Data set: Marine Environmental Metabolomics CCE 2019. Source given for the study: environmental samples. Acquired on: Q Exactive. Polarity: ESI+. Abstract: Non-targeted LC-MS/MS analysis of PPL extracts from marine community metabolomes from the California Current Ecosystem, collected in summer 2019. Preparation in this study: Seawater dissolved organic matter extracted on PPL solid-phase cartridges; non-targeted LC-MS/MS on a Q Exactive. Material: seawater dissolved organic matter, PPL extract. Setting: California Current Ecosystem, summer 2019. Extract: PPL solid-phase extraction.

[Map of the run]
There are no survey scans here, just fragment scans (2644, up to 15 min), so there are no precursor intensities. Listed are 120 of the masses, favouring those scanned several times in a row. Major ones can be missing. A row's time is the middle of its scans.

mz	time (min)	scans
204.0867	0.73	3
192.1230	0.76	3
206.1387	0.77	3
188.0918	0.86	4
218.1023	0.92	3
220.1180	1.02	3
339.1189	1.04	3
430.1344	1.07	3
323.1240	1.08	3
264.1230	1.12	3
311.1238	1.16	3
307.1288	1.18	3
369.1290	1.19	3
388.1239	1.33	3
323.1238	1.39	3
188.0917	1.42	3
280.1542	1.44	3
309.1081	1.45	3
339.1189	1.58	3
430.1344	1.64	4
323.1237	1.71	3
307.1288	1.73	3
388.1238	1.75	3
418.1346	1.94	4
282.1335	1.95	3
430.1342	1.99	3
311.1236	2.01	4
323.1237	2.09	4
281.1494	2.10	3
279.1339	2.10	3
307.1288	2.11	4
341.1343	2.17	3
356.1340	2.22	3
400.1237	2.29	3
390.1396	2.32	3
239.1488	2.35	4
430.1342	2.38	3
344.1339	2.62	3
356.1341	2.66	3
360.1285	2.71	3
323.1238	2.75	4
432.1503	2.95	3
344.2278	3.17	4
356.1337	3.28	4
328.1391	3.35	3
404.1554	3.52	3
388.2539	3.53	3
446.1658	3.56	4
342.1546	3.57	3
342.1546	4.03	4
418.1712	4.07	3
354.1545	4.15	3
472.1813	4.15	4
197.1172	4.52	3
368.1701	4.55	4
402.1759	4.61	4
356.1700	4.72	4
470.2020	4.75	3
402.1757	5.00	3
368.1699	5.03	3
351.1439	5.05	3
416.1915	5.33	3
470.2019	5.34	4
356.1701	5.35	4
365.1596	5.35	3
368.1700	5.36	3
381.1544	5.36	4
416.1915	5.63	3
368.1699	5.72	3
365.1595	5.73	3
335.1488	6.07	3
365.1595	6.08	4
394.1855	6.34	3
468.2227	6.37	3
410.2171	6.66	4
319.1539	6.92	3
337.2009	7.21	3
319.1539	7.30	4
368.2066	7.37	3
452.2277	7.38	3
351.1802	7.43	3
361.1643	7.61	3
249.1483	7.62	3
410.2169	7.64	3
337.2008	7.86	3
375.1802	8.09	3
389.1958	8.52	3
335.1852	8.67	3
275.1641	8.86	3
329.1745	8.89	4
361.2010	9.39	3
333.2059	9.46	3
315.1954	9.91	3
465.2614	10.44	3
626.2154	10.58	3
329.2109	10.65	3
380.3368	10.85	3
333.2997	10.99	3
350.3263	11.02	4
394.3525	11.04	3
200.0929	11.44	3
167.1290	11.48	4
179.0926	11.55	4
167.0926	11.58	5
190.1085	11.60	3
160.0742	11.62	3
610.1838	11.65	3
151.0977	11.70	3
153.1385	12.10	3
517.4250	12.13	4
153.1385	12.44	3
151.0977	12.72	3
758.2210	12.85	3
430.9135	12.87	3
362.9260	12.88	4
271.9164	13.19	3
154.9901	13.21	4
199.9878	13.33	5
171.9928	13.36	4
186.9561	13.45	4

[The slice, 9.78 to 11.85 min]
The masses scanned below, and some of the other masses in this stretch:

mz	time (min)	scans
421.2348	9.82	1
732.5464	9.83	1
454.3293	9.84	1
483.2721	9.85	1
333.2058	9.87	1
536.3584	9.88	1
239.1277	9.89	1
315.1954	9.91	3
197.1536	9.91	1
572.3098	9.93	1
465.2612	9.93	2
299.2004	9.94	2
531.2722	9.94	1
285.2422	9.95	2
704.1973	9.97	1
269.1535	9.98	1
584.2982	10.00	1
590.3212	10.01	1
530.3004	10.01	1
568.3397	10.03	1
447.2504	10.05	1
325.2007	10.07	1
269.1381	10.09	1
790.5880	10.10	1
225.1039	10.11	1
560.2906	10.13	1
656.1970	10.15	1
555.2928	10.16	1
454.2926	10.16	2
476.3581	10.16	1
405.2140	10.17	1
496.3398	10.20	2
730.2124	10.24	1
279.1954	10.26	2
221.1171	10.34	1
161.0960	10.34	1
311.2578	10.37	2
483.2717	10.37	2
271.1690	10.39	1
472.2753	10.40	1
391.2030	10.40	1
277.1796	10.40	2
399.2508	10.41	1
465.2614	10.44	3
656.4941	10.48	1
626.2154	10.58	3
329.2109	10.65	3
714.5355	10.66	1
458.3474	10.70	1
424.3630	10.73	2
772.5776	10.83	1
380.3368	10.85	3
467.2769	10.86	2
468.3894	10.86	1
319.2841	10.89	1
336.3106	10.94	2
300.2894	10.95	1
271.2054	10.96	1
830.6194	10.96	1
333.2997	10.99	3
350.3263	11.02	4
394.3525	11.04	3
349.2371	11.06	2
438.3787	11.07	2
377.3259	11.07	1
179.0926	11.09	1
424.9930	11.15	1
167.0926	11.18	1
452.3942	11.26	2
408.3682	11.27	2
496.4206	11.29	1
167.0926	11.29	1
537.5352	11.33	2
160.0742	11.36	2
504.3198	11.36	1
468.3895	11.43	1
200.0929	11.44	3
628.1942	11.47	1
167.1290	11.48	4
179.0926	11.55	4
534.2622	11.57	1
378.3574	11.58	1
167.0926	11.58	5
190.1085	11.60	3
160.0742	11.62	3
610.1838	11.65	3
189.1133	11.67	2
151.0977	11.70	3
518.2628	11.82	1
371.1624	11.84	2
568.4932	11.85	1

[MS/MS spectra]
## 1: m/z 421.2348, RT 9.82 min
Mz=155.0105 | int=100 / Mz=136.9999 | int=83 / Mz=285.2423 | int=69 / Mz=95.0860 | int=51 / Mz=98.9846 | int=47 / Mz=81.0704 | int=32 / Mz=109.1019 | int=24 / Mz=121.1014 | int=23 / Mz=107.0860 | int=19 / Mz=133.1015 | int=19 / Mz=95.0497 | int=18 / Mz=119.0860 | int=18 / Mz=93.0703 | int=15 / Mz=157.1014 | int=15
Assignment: By mass alone: 157.1014 C12H13+, 121.1014 C9H13+, 119.0860 C9H11+, 109.1019 C8H13+, 107.0860 C8H11+, 95.0860 C7H11+, 95.0497 C6H7O+, 93.0703 C7H9+, 81.0704 C6H9+. Ranked ion formulas (unconfirmed): C20H38O7P+ 0.31. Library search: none.

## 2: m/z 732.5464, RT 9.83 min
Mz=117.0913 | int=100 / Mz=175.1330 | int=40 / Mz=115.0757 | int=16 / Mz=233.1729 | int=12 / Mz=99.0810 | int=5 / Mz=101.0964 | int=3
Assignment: [M+NH4]+ of C36H74O13, probably PPG (12), CC(O)COC(C)COC(C)COC(C)COC(C)COC(C)COC(C)COC(C)COC(C)COC(C)COC(C)COC(C)CO. (p = 0.89).
Ranked candidates for C36H74O13 [M+NH4]+: PPG (12), CC(O)COC(C)COC(C)COC(C)COC(C)COC(C)COC(C)COC(C)COC(C)COC(C)COC(C)COC(C)CO: 0.89 | none of these: 0.11
Annotated peaks: 99.0810 = C6H11O+ | 115.0757 = C6H11O2+ | 117.0913 = C6H13O2+ | 175.1330 = C9H19O3+

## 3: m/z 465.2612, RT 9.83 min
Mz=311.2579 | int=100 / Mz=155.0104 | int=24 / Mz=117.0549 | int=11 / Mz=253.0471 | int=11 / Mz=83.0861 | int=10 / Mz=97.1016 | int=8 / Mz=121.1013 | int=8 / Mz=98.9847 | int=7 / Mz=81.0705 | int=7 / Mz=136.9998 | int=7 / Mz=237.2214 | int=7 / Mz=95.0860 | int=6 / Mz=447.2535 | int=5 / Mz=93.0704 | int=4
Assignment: Ion formula probably C22H42O8P+. (p = 0.81).
Annotated peaks: 81.0705 = C6H9+ | 83.0861 = C6H11+ | 93.0704 = C7H9+ | 95.0860 = C7H11+ | 97.1016 = C7H13+ | 98.9847 = H4O4P+ | 117.0549 = C5H9O3+ | 121.1013 = C9H13+ | 136.9998 = C3H6O4P+ | 155.0104 = C3H8O5P+ | 237.2214 = C16H29O+ | 253.0471 = C8H14O7P+ | 311.2579 = C19H35O3+ | 447.2535 = C22H40O7P+

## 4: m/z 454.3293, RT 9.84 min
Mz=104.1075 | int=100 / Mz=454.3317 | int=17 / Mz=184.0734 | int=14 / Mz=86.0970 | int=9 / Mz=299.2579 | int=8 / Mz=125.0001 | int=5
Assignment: Likely the lipid LPC O-14:0 (C22H48NO6P, [M+H]+). (p = 0.72).
Annotated peaks: 86.0970 = C5H12N+ | 104.1075 = C5H14NO+ | 125.0001 = C2H6O4P+ | 184.0734 = C5H15NO4P+ | 299.2579 = C18H35O3+ | 454.3317 = C22H49NO6P+ precursor

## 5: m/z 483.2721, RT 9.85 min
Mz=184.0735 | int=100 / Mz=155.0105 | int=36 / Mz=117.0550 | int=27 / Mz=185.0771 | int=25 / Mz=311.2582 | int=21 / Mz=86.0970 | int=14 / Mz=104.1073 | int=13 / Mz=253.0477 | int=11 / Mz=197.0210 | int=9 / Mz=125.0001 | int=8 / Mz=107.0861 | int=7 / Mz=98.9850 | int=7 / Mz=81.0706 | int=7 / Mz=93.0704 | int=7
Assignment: By mass alone: 117.0550 C5H9O3+, 107.0861 C8H11+, 104.1073 C5H14NO+, 93.0704 C7H9+, 86.0970 C5H12N+, 81.0706 C6H9+. No formula scored well. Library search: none.

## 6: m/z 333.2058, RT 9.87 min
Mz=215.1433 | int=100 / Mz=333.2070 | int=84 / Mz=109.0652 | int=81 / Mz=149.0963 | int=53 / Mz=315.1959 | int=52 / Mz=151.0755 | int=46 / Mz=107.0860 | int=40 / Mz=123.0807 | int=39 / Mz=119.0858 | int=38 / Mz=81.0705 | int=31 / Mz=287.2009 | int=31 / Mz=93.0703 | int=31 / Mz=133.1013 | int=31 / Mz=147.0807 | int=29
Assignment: Composition C20H29O4+; not identified further. A better scan would help confirm this. (p = 0.98).
Annotated peaks: 81.0705 = C6H9+ | 93.0703 = C7H9+ | 107.0860 = C8H11+ | 109.0652 = C7H9O+ | 119.0858 = C9H11+ | 123.0807 = C8H11O+ | 147.0807 = C10H11O+ | 149.0963 = C10H13O+ | 151.0755 = C9H11O2+ | 215.1433 = C15H19O+ | 287.2009 = C19H27O2+ | 315.1959 = C20H27O3+ | 333.2070 = C20H29O4+ precursor

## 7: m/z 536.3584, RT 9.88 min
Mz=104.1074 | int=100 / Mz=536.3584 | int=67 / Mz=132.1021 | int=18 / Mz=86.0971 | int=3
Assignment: Composition C30H50NO7+; not identified further. A better scan would help confirm this. (p = 0.92).
Annotated peaks: 104.1074 = C5H14NO+ | 132.1021 = C6H14NO2+ | 536.3584 = C30H50NO7+ precursor

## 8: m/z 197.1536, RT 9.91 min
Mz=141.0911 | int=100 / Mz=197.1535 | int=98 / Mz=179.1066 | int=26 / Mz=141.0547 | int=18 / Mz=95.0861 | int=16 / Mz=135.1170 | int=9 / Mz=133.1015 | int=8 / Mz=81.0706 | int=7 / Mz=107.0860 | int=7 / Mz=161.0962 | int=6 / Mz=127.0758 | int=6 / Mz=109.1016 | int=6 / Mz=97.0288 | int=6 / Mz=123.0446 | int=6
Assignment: C12H21O2+; most likely C12H20O2 as [M+H]+. No structure assigned. (p = 0.90).
Annotated peaks: 81.0706 = C6H9+ | 95.0861 = C7H11+ | 97.0288 = C5H5O2+ | 107.0860 = C8H11+ | 109.1016 = C8H13+ | 127.0758 = C7H11O2+ | 135.1170 = C10H15+ | 141.0911 = C8H13O2+ | 197.1535 = C12H21O2+ precursor

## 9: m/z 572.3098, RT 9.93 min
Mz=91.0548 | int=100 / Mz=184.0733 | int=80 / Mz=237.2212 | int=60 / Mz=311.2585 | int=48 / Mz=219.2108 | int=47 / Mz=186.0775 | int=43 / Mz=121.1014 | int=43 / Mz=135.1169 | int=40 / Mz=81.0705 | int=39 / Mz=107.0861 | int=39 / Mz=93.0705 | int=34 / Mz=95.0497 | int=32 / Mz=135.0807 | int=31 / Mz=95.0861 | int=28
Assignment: By mass alone: 135.1169 C10H15+, 135.0807 C9H11O+, 121.1014 C9H13+, 107.0861 C8H11+, 95.0861 C7H11+, 95.0497 C6H7O+, 93.0705 C7H9+, 91.0548 C7H7+, 81.0705 C6H9+. Commonly read as 91.0548 (benzyl or tropylium), though other structures fit. No formula scored well. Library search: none.

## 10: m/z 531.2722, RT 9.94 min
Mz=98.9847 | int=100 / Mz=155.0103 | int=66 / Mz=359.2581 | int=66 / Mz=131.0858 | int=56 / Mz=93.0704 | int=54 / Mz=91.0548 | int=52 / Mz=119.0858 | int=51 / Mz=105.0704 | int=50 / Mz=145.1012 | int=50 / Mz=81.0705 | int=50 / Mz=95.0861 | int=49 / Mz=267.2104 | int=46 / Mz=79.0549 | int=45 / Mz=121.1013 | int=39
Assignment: By mass alone: 131.0858 C10H11+, 121.1013 C9H13+, 119.0858 C9H11+, 105.0704 C8H9+, 95.0861 C7H11+, 93.0704 C7H9+, 91.0548 C7H7+, 81.0705 C6H9+, 79.0549 C6H7+. Commonly read as 91.0548 (benzyl or tropylium), though other structures fit. No formula scored well. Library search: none.

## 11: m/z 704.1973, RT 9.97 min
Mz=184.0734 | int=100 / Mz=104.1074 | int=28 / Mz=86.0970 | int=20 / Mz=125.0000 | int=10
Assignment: By mass alone: 104.1074 C5H14NO+, 86.0970 C5H12N+. Commonly read as 104.1074 (choline), though other structures fit. No formula scored well. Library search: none.

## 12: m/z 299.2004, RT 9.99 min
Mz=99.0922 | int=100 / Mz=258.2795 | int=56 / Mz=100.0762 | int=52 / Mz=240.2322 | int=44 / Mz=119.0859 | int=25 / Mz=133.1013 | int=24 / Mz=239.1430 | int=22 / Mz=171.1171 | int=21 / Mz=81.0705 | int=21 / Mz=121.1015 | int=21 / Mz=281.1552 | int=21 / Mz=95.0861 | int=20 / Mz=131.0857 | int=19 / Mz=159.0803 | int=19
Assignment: Composition C20H27O2+; not identified further. (p = 1.00).
Annotated peaks: 81.0705 = C6H9+ | 95.0861 = C7H11+ | 119.0859 = C9H11+ | 121.1015 = C9H13+ | 131.0857 = C10H11+ | 159.0803 = C11H11O+ | 171.1171 = C13H15+ | 239.1430 = C17H19O+

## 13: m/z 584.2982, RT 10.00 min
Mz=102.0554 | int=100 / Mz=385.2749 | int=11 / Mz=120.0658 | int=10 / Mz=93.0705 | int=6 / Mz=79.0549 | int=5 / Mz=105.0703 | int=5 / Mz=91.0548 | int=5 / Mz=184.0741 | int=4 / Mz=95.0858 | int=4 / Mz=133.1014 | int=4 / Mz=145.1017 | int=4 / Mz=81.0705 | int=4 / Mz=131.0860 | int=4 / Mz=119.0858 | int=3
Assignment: Ion formula probably C29H47NO9P+. A better scan would help confirm this. (p = 0.78).
Annotated peaks: 79.0549 = C6H7+ | 91.0548 = C7H7+ | 93.0705 = C7H9+ | 95.0858 = C7H11+ | 102.0554 = C4H8NO2+ | 105.0703 = C8H9+ | 120.0658 = C4H10NO3+ | 184.0741 = C5H15NO4P+ | 385.2749 = C25H37O3+

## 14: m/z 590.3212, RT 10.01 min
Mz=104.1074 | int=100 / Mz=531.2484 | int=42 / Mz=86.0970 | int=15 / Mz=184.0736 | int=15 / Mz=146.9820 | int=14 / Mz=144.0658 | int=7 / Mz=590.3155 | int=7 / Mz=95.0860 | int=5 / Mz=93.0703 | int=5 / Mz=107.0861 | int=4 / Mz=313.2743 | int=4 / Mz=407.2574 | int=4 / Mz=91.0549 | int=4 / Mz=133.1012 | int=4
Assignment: A weak lead: LPC 22:6, C30H50NO7P, [M+Na]+. (p = 0.66).
Annotated peaks: 86.0970 = C5H12N+ | 93.0703 = C7H9+ | 95.0860 = C7H11+ | 104.1074 = C5H14NO+ | 107.0861 = C8H11+ | 144.0658 = C6H10NO3+ | 146.9820 = C2H5NaO4P+ | 313.2743 = C19H37O3+ | 531.2484 = C27H41NaO7P+

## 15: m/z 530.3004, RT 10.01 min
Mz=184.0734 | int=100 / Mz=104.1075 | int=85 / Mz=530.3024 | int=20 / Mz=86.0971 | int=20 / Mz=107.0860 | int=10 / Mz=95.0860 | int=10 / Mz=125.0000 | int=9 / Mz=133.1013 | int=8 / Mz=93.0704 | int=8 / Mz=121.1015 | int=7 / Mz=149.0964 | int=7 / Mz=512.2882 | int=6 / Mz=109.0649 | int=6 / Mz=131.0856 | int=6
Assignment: Ranked ion formulas (unconfirmed): C32H40N3O4+ 0.54. If right, neutral C32H39N3O4, [M+H]+. If C32H40N3O4+: fragments: 149.0964 C10H13O+, 131.0856 C10H11+, 121.1015 C9H13+, 109.0649 C7H9O+, 107.0860 C8H11+, 104.1075 C5H14NO+, 95.0860 C7H11+, 93.0704 C7H9+, 86.0971 C5H12N+. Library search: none.

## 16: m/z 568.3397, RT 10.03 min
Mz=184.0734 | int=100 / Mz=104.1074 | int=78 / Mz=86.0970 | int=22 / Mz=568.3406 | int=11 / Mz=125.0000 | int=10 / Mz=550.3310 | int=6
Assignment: Comes out with scan 14, and together they fit one molecule, C30H50NO7P, as [M+Na]+ there and [M+H]+ here. Lipid: LPC 22:6 (C30H50NO7P, [M+H]+). The chain is known only by its carbons and double bonds.
Annotated peaks: 86.0970 = C5H12N+ | 104.1074 = C5H14NO+ | 125.0000 = C2H6O4P+ | 184.0734 = C5H15NO4P+ | 550.3310 = C30H49NO6P+ | 568.3406 = C30H51NO7P+ precursor

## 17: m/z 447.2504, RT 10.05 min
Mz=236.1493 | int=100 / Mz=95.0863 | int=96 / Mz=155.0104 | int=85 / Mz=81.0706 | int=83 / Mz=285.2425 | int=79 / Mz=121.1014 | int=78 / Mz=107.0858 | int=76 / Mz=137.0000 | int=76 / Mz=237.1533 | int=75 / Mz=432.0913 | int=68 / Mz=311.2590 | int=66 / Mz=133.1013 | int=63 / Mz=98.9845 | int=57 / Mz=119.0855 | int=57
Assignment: Ion formula probably C22H40O7P+. A better scan would help confirm this. (p = 0.76).
Annotated peaks: 81.0706 = C6H9+ | 95.0863 = C7H11+ | 98.9845 = H4O4P+ | 107.0858 = C8H11+ | 119.0855 = C9H11+ | 121.1014 = C9H13+ | 137.0000 = C3H6O4P+ | 155.0104 = C3H8O5P+ | 285.2425 = C17H33O3+ | 311.2590 = C19H35O3+

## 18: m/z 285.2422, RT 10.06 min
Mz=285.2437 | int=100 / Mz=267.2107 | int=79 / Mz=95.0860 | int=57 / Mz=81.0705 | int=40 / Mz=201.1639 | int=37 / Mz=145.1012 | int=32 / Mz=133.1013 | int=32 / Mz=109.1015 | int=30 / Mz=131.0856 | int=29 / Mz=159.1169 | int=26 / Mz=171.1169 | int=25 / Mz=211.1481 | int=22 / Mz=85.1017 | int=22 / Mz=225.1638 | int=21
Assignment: Composition C17H33O3+; not identified further. A better scan would help confirm this. (p = 0.98).
Annotated peaks: 81.0705 = C6H9+ | 85.1017 = C6H13+ | 95.0860 = C7H11+ | 109.1015 = C8H13+ | 131.0856 = C10H11+ | 201.1639 = C15H21+ | 285.2437 = C17H33O3+ precursor

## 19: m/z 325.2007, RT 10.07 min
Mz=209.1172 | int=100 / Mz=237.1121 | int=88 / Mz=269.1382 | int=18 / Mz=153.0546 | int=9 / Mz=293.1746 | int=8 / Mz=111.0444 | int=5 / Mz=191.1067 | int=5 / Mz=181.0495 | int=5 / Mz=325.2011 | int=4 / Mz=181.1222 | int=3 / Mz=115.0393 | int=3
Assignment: C18H29O5+; most likely C18H28O5 as [M+H]+. No structure assigned. (p = 0.84).
Annotated peaks: 111.0444 = C6H7O2+ | 153.0546 = C8H9O3+ | 181.0495 = C9H9O4+ | 191.1067 = C12H15O2+ | 209.1172 = C12H17O3+ | 237.1121 = C13H17O4+ | 269.1382 = C14H21O5+ | 293.1746 = C17H25O4+ | 325.2011 = C18H29O5+ precursor

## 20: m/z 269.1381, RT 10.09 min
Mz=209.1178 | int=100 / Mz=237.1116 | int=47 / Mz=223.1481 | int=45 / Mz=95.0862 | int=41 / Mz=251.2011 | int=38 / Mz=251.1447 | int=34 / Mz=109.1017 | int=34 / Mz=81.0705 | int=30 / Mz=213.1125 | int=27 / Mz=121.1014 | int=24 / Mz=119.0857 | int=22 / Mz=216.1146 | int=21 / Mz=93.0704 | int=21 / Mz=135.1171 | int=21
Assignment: Ion formula probably C14H21O5+. (p = 0.81).
Ranked candidates for C14H20O5 [M+H]+: CC(=O)OC1C2CCC3C(C)OC(=O)C31CC2(C)O: 0.09 | (1-acetyloxy-4-hydroxy-2-adamantyl) acetate, CC(=O)OC1C2CC3CC(CC1(OC(C)=O)C3)C2O: 0.04 | none of these: 0.87
Annotated peaks: 81.0705 = C6H9+ | 93.0704 = C7H9+ | 95.0862 = C7H11+ | 109.1017 = C8H13+ | 119.0857 = C9H11+ | 121.1014 = C9H13+ | 135.1171 = C10H15+ | 209.1178 = C12H17O3+ | 213.1125 = C11H17O4+ | 216.1146 = C14H16O2+•

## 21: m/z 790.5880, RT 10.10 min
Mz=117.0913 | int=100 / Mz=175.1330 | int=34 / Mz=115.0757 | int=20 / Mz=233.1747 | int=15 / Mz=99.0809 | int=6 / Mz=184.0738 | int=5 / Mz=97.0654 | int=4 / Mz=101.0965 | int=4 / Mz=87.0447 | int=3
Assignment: [M+NH4]+ of C39H80O14, probably CC(O)COC(C)COC(C)COC(C)COC(C)COC(C)COC(C)COC(C)COC(C)COC(C)COC(C)COC(C)COC(C)CO. (p = 0.76). Likely class: Organooxygen compounds.
Ranked candidates for C39H80O14 [M+NH4]+: CC(O)COC(C)COC(C)COC(C)COC(C)COC(C)COC(C)COC(C)COC(C)COC(C)COC(C)COC(C)COC(C)CO: 0.76 | none of these: 0.24
Annotated peaks: 97.0654 = C6H9O+ | 99.0809 = C6H11O+ | 101.0965 = C6H13O+ | 115.0757 = C6H11O2+ | 117.0913 = C6H13O2+ | 175.1330 = C9H19O3+ | 233.1747 = C12H25O4+

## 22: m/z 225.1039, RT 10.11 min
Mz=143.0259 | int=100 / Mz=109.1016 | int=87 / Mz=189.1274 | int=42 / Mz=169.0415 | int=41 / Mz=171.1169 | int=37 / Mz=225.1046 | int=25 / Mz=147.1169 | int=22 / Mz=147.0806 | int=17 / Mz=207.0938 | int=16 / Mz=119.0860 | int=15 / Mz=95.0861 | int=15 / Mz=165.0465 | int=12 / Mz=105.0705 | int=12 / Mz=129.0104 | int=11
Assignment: C13H18ClO+; most likely C13H17ClO as [M+H]+. No structure assigned. (p = 0.79).
Annotated peaks: 95.0861 = C7H11+ | 105.0705 = C8H9+ | 109.1016 = C8H13+ | 119.0860 = C9H11+ | 129.0104 = C6H6ClO+ | 143.0259 = C7H8ClO+ | 147.0806 = C10H11O+ | 147.1169 = C11H15+ | 165.0465 = C10H10Cl+ | 169.0415 = C9H10ClO+ | 171.1169 = C13H15+ | 189.1274 = C13H17O+ | 207.0938 = C13H16Cl+ | 225.1046 = C13H18ClO+ precursor

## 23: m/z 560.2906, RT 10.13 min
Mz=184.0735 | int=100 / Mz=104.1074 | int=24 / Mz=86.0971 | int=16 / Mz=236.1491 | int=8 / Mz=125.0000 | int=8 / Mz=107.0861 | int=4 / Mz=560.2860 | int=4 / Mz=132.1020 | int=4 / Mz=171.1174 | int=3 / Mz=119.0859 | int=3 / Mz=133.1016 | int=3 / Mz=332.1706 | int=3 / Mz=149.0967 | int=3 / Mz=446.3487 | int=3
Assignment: By mass alone: 104.1074 C5H14NO+, 86.0971 C5H12N+. Commonly read as 104.1074 (choline), though other structures fit. Ranked ion formulas (unconfirmed): C27H48NO7P2+ 0.13. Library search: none.

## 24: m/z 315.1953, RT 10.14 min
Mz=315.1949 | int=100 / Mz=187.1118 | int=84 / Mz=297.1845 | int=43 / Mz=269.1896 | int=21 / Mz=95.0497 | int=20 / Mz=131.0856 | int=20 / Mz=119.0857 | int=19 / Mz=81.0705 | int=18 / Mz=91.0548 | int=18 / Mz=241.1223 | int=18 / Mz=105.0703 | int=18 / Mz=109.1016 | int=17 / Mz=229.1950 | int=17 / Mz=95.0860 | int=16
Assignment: Likely 4-Oxoretinoic acid, CC(C=CC1=C(C)C(=O)CCC1(C)C)=CC=CC(C)=CC(=O)O or a close isomer (C20H26O3, [M+H]+). (p = 0.80).
Ranked candidates for C20H26O3 [M+H]+: 4-Oxoretinoic acid, CC(C=CC1=C(C)C(=O)CCC1(C)C)=CC=CC(C)=CC(=O)O: 0.44 | none of these: 0.56
Annotated peaks: 81.0705 = C6H9+ | 91.0548 = C7H7+ | 95.0497 = C6H7O+ | 95.0860 = C7H11+ | 105.0703 = C8H9+ | 109.1016 = C8H13+ | 119.0857 = C9H11+ | 131.0856 = C10H11+ | 187.1118 = C13H15O+ | 229.1950 = C17H25+ | 241.1223 = C16H17O2+ | 315.1949 = C20H27O3+ precursor

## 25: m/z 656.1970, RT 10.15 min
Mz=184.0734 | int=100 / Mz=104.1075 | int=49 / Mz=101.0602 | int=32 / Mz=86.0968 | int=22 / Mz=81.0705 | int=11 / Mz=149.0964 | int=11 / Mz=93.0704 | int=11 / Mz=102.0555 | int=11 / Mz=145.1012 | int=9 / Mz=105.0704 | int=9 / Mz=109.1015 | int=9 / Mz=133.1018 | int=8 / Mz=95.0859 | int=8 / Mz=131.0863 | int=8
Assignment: Ranked ion formulas (unconfirmed): C32H34NO14+ 0.71. If C32H34NO14+: fragments: 149.0964 C10H13O+, 131.0863 C10H11+, 109.1015 C8H13+, 105.0704 C8H9+, 101.0602 C5H9O2+, 95.0859 C7H11+, 93.0704 C7H9+, 81.0705 C6H9+. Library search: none.

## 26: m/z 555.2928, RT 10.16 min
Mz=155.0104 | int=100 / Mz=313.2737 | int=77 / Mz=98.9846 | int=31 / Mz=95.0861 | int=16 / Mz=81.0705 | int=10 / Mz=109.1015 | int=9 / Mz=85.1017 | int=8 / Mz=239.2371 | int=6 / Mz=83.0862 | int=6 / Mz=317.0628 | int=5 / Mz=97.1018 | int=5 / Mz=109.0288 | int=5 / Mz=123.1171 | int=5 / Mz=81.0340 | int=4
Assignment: Likely the lipid LPI 16:0 (C25H49O12P, [M+H-H2O]+). (p = 0.82).
Annotated peaks: 81.0340 = C5H5O+ | 81.0705 = C6H9+ | 83.0862 = C6H11+ | 85.1017 = C6H13+ | 95.0861 = C7H11+ | 97.1018 = C7H13+ | 98.9846 = H4O4P+ | 109.0288 = C6H5O2+ | 109.1015 = C8H13+ | 123.1171 = C9H15+ | 155.0104 = C3H8O5P+ | 239.2371 = C16H31O+ | 313.2737 = C19H37O3+

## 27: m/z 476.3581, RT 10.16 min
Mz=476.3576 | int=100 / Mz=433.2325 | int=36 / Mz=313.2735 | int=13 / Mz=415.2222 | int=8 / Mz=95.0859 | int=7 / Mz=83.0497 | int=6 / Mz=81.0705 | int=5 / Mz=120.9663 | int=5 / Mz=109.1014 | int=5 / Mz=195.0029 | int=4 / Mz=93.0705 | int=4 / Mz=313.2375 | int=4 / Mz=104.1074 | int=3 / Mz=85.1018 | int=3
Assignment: Ion formula probably C25H50NO7+. A better scan would help confirm this.

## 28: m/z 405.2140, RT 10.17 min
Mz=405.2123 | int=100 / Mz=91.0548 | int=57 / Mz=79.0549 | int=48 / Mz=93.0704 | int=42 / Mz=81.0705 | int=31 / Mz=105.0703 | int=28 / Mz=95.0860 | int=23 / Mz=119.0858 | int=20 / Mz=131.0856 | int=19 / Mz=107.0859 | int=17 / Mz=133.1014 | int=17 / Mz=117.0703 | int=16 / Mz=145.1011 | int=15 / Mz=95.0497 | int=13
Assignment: By mass alone: 131.0856 C10H11+, 119.0858 C9H11+, 117.0703 C9H9+, 107.0859 C8H11+, 105.0703 C8H9+, 95.0860 C7H11+, 95.0497 C6H7O+, 93.0704 C7H9+, 91.0548 C7H7+, 81.0705 C6H9+, 79.0549 C6H7+. Commonly read as 91.0548 (benzyl or tropylium), though other structures fit. No formula scored well. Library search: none.

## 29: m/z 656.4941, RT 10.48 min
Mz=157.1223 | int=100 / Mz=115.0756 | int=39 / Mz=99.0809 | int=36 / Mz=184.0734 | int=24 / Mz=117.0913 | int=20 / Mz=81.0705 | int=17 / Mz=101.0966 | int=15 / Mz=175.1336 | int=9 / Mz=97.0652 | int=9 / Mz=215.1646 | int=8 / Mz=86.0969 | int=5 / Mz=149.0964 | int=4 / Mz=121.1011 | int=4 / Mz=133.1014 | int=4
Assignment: C33H70NO11+; most likely C33H66O11 as [M+NH4]+. No structure assigned. (p = 0.84).
Ranked candidates for C33H66O11 [M+NH4]+: C=CCOCC(C)OCC(C)OCC(C)OCC(C)OCC(C)OCC(C)OCC(C)OCC(C)OCC(C)OCC(C)O (in silico): 0.15 | C=CCOC(C)COC(C)COC(C)COC(C)COC(C)COC(C)COC(C)COC(C)COC(C)COC(C)CO (in silico): 0.05 | none of these: 0.80
Annotated peaks: 81.0705 = C6H9+ | 97.0652 = C6H9O+ | 99.0809 = C6H11O+ | 101.0966 = C6H13O+ | 115.0756 = C6H11O2+ | 117.0913 = C6H13O2+ | 121.1011 = C9H13+ | 149.0964 = C10H13O+ | 157.1223 = C9H17O2+ | 175.1336 = C9H19O3+ | 215.1646 = C12H23O3+

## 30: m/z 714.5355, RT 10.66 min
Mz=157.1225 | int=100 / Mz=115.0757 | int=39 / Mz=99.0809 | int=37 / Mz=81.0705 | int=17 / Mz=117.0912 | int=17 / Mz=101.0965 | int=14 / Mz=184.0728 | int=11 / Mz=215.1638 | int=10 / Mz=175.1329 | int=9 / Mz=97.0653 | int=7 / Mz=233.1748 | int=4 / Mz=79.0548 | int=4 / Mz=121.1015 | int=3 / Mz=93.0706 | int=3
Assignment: Ion formula probably C36H76NO12+. (p = 0.69).
Ranked candidates for C36H72O12 [M+NH4]+: C=CCOCC(C)OCC(C)OCC(C)OCC(C)OCC(C)OCC(C)OCC(C)OCC(C)OCC(C)OCC(C)OCC(C)O (in silico): 0.17 | none of these: 0.83
Annotated peaks: 79.0548 = C6H7+ | 81.0705 = C6H9+ | 97.0653 = C6H9O+ | 99.0809 = C6H11O+ | 101.0965 = C6H13O+ | 115.0757 = C6H11O2+ | 117.0912 = C6H13O2+ | 157.1225 = C9H17O2+ | 175.1329 = C9H19O3+ | 233.1748 = C12H25O4+

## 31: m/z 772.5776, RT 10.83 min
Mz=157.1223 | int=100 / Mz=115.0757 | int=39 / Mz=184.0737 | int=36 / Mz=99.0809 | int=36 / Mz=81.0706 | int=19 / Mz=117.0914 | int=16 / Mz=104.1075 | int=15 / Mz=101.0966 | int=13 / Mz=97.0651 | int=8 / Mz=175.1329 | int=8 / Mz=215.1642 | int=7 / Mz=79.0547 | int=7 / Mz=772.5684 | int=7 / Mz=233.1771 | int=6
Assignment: By mass alone: 117.0914 C6H13O2+, 115.0757 C6H11O2+, 104.1075 C5H14NO+, 101.0966 C6H13O+, 99.0809 C6H11O+, 97.0651 C6H9O+, 81.0706 C6H9+, 79.0547 C6H7+. No formula scored well. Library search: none.

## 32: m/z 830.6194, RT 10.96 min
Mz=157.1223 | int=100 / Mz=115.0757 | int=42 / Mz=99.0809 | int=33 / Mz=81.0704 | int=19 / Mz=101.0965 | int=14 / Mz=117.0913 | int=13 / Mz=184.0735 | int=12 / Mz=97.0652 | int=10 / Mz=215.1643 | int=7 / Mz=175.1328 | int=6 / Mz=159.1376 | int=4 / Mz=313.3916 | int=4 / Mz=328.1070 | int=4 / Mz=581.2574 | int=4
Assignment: Ion formula probably C42H88NO14+. (p = 0.63).
Ranked candidates for C42H84O14 [M+NH4]+: C=CCOCC(C)OCC(C)OCC(C)OCC(C)OCC(C)OCC(C)OCC(C)OCC(C)OCC(C)OCC(C)OCC(C)OCC(C)OCC(C)O (in silico): 0.15 | none of these: 0.85
Annotated peaks: 81.0704 = C6H9+ | 97.0652 = C6H9O+ | 99.0809 = C6H11O+ | 101.0965 = C6H13O+ | 115.0757 = C6H11O2+ | 117.0913 = C6H13O2+ | 157.1223 = C9H17O2+ | 159.1376 = C9H19O2+ | 175.1328 = C9H19O3+ | 215.1643 = C12H23O3+

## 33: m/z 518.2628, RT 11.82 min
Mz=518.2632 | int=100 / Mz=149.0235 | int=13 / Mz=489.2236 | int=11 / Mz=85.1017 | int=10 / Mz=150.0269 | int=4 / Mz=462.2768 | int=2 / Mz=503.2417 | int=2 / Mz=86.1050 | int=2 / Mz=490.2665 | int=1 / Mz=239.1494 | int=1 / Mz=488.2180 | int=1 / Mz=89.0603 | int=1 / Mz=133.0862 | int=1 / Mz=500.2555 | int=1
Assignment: Ion formula probably C33H33N4O2+. What was isolated is the M+1 isotope of that ion.

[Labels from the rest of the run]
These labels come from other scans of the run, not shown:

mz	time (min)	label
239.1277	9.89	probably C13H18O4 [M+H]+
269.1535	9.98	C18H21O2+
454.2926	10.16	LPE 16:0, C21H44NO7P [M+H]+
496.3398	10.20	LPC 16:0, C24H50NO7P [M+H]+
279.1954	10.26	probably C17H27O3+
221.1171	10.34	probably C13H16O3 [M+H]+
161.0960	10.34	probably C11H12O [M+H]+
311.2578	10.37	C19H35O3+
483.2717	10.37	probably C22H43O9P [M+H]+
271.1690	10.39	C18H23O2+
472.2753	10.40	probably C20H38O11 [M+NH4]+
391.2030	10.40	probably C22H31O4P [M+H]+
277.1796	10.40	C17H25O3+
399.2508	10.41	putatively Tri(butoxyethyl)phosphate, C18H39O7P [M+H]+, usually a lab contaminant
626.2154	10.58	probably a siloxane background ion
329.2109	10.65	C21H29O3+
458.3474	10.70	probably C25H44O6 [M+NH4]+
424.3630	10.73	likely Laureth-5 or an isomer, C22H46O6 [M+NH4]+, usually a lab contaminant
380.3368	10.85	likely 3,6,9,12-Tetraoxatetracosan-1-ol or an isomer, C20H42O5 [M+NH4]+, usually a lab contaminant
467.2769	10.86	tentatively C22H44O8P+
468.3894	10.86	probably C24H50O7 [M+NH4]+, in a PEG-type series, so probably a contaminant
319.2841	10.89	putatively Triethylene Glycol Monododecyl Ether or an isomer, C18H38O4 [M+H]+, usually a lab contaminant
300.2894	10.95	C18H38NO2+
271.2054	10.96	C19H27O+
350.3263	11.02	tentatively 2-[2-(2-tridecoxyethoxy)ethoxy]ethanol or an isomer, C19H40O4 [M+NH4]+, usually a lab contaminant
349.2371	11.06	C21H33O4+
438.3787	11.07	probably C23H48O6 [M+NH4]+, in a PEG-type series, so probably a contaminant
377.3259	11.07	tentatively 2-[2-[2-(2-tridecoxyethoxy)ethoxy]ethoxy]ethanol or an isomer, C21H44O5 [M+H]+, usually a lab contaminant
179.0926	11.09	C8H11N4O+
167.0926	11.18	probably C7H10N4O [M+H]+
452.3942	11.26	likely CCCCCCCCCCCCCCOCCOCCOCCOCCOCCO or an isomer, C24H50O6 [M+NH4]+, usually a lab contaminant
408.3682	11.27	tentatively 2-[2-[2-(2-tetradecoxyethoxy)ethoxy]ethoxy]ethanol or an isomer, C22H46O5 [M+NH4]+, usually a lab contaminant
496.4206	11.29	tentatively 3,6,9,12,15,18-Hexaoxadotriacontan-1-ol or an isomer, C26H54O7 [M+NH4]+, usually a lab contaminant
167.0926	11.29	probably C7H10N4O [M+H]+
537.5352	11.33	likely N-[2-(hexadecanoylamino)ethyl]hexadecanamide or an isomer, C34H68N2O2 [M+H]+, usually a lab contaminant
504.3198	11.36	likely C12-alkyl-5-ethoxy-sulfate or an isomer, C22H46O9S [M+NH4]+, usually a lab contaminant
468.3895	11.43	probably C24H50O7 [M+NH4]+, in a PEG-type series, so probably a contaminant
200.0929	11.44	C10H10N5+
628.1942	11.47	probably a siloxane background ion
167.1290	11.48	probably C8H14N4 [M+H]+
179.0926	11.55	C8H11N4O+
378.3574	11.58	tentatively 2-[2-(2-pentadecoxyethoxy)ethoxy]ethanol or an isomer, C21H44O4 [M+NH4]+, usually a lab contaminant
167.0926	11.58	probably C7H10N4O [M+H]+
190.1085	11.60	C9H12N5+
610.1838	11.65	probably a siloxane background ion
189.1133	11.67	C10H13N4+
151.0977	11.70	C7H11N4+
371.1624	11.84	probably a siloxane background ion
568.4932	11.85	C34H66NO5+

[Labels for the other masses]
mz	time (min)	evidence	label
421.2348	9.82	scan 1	unlabelled
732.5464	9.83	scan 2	likely PPG (12), C36H74O13 [M+NH4]+, usually a lab contaminant
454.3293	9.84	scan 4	likely LPC O-14:0, C22H48NO6P [M+H]+
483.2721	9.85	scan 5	unlabelled
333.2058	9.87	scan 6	probably C20H29O4+
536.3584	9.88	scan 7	probably C30H50NO7+
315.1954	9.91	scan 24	likely 4-Oxoretinoic acid or an isomer, C20H26O3 [M+H]+
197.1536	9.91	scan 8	probably C12H20O2 [M+H]+
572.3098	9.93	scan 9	unlabelled
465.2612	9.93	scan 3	tentatively C22H42O8P+
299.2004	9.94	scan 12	C20H27O2+
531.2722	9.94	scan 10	unlabelled
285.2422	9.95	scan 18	probably C17H33O3+
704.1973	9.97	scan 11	unlabelled
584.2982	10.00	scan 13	tentatively C29H47NO9P+
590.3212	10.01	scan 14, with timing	probably [M+Na]+ of the molecule that gives 568.3397 (LPC 22:6)
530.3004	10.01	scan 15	unlabelled
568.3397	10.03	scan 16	LPC 22:6, C30H50NO7P [M+H]+
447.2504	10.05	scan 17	tentatively C22H40O7P+
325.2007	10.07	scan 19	probably C18H28O5 [M+H]+
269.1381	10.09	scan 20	tentatively C14H21O5+
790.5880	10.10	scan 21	likely CC(O)COC(C)COC(C)COC(C)COC(C)COC(C)COC(C)COC(C)COC(C)COC(C)COC(C)COC(C)COC(C)CO, C39H80O14 [M+NH4]+, usually a lab contaminant
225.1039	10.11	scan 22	probably C13H17ClO [M+H]+
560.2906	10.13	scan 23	unlabelled
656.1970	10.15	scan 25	unlabelled
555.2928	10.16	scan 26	likely LPI 16:0, C25H49O12P [M+H-H2O]+
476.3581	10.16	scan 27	tentatively C25H50NO7+
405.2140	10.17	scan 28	unlabelled
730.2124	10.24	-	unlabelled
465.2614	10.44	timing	probably [M+H-H2O]+ of the molecule that gives 483.2717 (C22H43O9P)
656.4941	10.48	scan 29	probably C33H66O11 [M+NH4]+
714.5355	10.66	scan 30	tentatively C36H76NO12+
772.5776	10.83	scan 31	unlabelled
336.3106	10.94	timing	probably [M+NH4]+ of the molecule that gives 319.2841 (putatively Triethylene Glycol Monododecyl Ether or an isomer), usually a lab contaminant
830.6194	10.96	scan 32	tentatively C42H88NO14+
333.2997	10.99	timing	probably [M+H]+ of the molecule that gives 350.3263 (tentatively 2-[2-(2-tridecoxyethoxy)ethoxy]ethanol or an isomer), usually a lab contaminant
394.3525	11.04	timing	probably [M+NH4]+ of the molecule that gives 377.3259 (C21H44O5), usually a lab contaminant
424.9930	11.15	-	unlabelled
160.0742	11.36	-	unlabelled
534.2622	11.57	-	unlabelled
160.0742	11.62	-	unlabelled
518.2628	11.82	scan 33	perhaps an isotope peak of C33H33N4O2+

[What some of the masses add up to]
- At 10.03 min, 2 masses probably come from one molecule, LPC 22:6 (C30H50NO7P): 568.3397 [M+H]+ and 590.3212 [M+Na]+.
- At 10.37 min, 2 masses probably come from one molecule, C22H43O9P: 483.2717 [M+H]+ and 465.2614 [M+H-H2O]+.
- At 10.89 min, 2 masses probably come from one molecule, putatively Triethylene Glycol Monododecyl Ether or an isomer (C18H38O4), usually a lab contaminant: 319.2841 [M+H]+ and 336.3106 [M+NH4]+.
- At 11.02 min, 2 masses probably come from one molecule, tentatively 2-[2-(2-tridecoxyethoxy)ethoxy]ethanol or an isomer (C19H40O4), usually a lab contaminant: 350.3263 [M+NH4]+ and 333.2997 [M+H]+.
- At 11.07 min, 2 masses probably come from one molecule, tentatively 2-[2-[2-(2-tridecoxyethoxy)ethoxy]ethoxy]ethanol or an isomer (C21H44O5), usually a lab contaminant: 377.3259 [M+H]+ and 394.3525 [M+NH4]+.